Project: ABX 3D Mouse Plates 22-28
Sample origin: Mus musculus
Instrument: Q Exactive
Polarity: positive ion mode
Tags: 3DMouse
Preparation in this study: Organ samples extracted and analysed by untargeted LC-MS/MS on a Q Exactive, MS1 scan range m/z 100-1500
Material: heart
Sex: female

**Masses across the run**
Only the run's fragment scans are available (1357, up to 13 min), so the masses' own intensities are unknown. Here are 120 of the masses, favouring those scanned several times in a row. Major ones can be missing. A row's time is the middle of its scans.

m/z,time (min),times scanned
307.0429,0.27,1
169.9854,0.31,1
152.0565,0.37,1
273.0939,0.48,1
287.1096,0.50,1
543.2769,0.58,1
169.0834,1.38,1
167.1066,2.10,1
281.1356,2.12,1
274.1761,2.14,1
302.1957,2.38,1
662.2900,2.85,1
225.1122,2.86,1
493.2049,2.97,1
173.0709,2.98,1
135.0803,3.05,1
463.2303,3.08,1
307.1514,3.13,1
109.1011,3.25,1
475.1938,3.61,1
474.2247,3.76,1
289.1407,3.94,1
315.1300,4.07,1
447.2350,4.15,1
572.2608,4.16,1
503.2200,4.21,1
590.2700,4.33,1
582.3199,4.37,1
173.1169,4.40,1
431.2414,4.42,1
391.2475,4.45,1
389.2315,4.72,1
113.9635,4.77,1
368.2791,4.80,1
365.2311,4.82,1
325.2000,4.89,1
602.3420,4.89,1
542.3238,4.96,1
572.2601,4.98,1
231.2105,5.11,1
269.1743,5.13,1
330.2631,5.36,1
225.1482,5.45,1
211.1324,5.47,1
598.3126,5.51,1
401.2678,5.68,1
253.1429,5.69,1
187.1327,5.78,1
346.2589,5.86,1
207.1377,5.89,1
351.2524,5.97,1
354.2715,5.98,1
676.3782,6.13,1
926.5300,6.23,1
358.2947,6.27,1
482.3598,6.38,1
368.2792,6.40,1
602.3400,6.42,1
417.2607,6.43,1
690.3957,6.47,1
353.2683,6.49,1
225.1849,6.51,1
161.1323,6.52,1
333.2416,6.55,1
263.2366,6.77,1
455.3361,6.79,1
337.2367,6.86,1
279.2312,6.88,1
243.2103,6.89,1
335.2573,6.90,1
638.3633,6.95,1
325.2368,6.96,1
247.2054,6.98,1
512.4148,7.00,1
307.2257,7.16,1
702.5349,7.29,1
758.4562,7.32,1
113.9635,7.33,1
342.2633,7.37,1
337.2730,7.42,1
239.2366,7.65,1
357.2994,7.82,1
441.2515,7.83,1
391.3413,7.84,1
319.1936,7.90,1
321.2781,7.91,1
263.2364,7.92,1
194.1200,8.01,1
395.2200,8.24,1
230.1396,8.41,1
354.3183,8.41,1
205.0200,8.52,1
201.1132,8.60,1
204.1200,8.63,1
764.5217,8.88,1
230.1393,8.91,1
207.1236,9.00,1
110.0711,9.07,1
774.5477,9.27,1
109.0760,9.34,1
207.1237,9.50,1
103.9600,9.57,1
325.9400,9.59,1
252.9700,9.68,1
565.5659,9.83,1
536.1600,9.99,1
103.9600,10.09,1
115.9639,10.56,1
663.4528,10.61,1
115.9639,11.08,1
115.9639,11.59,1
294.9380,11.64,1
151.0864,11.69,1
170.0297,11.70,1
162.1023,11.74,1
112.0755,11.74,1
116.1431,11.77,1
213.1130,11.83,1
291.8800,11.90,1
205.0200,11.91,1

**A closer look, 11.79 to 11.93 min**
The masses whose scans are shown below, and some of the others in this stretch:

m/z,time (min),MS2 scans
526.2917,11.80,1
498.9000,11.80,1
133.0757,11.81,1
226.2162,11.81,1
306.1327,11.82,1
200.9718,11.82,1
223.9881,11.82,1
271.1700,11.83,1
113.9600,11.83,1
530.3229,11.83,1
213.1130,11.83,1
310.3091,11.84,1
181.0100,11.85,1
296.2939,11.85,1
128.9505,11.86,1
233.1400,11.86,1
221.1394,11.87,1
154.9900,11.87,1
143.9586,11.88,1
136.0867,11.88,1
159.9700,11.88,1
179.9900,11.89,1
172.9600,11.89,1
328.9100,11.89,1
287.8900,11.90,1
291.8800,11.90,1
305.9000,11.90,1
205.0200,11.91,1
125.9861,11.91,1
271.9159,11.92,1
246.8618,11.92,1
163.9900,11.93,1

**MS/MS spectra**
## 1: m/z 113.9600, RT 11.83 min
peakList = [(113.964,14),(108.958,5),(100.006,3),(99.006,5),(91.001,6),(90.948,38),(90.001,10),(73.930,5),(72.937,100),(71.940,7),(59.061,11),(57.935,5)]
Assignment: Reads as inorganic or metal-containing ion.

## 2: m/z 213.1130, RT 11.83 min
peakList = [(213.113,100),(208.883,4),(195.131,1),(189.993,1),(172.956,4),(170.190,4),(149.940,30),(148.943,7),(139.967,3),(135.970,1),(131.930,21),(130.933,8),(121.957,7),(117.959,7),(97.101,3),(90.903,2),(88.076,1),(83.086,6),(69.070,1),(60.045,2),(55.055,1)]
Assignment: Reads as inorganic or metal-containing ion. A better scan would help confirm this.

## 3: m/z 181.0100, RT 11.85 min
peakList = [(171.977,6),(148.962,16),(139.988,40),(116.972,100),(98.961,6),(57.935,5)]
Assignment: Reads as inorganic or metal-containing ion.

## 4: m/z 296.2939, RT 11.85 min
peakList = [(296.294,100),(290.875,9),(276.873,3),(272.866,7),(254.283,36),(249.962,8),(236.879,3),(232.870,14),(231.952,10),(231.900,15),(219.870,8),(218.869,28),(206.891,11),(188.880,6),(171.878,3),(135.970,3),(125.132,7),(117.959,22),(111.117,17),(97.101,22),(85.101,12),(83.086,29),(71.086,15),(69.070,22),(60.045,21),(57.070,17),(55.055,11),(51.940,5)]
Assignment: Ion formula C19H38NO+; adduct and structure open. A better scan would help confirm this.
Peaks:
- 55.055 C4H7+
- 57.070 C4H9+
- 60.045 C2H6NO+
- 69.070 C5H9+
- 71.086 C5H11+
- 83.086 C6H11+
- 85.101 C6H13+
- 97.101 C7H13+
- 111.117 C8H15+
- 125.132 C9H17+
- 254.283 C17H36N+ loss of C2H2O
- 296.294 C19H38NO+ precursor

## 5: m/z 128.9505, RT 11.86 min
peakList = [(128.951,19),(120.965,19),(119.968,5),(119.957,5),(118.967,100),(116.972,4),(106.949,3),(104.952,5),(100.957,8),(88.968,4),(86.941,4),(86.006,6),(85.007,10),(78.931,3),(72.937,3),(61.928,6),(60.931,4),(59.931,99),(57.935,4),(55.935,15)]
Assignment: Reads as inorganic or metal-containing ion.

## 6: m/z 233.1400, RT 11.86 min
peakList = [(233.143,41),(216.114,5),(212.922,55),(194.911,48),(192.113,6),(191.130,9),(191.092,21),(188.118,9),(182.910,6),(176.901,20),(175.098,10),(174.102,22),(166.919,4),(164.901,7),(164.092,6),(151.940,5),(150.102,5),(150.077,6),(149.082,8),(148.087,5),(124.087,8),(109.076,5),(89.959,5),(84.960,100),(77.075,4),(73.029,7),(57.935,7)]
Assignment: Best ion formula, uncertain: C12H17N4O+. A better scan would help confirm this. Some main peaks are unassigned, so the spectrum may be mixed.

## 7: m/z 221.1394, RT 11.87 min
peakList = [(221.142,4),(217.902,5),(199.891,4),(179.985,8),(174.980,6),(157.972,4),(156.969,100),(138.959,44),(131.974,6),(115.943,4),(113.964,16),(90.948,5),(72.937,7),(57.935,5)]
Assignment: Reads as inorganic or metal-containing ion.

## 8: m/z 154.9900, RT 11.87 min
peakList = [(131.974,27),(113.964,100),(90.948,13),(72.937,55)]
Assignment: Reads as inorganic or metal-containing ion.

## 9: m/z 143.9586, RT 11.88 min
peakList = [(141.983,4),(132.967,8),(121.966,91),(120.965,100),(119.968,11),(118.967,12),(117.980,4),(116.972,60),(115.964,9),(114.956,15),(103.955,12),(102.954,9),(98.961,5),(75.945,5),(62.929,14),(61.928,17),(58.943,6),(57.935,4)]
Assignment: Reads as inorganic or metal-containing ion.

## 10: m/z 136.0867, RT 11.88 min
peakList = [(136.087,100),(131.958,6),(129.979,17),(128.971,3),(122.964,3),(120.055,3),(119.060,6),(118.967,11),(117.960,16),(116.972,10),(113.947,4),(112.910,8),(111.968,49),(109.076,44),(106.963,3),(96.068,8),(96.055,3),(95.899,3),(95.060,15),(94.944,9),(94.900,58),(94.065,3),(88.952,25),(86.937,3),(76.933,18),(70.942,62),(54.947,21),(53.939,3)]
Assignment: Ion formula C7H10N3+; adduct and structure open. A better scan would help confirm this. Some main peaks are unassigned, so the spectrum may be mixed.

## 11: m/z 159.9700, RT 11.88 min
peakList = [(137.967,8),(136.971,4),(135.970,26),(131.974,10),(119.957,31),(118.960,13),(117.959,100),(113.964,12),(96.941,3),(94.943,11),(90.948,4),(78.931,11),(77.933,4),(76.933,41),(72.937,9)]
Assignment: Reads as inorganic or metal-containing ion.

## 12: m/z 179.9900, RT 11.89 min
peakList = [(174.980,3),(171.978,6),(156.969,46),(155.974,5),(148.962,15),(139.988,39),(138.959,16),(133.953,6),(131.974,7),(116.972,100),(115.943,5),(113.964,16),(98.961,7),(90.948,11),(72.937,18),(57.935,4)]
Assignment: Reads as inorganic or metal-containing ion.

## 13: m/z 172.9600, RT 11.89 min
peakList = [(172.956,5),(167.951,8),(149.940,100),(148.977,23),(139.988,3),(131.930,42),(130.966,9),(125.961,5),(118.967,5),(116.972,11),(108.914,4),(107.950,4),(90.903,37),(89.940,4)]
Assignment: Reads as inorganic or metal-containing ion.

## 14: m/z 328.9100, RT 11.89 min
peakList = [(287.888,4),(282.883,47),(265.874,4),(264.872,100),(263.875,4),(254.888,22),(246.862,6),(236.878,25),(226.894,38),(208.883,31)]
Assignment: Reads as inorganic or metal-containing ion.

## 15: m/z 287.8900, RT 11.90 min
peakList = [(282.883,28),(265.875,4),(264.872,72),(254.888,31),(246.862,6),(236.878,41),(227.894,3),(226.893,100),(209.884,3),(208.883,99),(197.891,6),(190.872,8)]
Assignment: Reads as inorganic or metal-containing ion.

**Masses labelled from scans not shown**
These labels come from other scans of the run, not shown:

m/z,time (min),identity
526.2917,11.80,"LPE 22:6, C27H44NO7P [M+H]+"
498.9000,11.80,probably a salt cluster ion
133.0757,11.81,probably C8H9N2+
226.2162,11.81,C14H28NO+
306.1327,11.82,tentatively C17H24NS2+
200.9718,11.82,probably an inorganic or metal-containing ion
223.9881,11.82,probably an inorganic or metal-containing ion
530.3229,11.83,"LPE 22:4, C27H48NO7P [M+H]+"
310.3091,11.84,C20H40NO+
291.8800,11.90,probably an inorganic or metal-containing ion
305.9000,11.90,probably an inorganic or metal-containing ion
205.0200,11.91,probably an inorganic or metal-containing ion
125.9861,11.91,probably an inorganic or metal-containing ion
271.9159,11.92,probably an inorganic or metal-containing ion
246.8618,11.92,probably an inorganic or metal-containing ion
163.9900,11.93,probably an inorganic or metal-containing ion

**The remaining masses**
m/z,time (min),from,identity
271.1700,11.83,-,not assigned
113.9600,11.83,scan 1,probably an inorganic or metal-containing ion
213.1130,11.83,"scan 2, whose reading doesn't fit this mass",not assigned
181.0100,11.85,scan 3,probably an inorganic or metal-containing ion
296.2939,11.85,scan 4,probably C19H38NO+
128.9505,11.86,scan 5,probably an inorganic or metal-containing ion
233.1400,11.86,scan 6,tentatively C12H17N4O+ (the spectrum may be mixed)
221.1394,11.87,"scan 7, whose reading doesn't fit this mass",not assigned
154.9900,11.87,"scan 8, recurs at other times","probably an inorganic or metal-containing ion (perhaps background, or a peak's tail)"
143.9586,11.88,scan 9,probably an inorganic or metal-containing ion
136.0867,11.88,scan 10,probably C7H10N3+ (the spectrum may be mixed)
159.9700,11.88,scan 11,probably an inorganic or metal-containing ion
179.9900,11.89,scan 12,probably an inorganic or metal-containing ion
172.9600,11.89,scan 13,probably an inorganic or metal-containing ion
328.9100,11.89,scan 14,probably an inorganic or metal-containing ion
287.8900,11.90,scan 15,probably an inorganic or metal-containing ion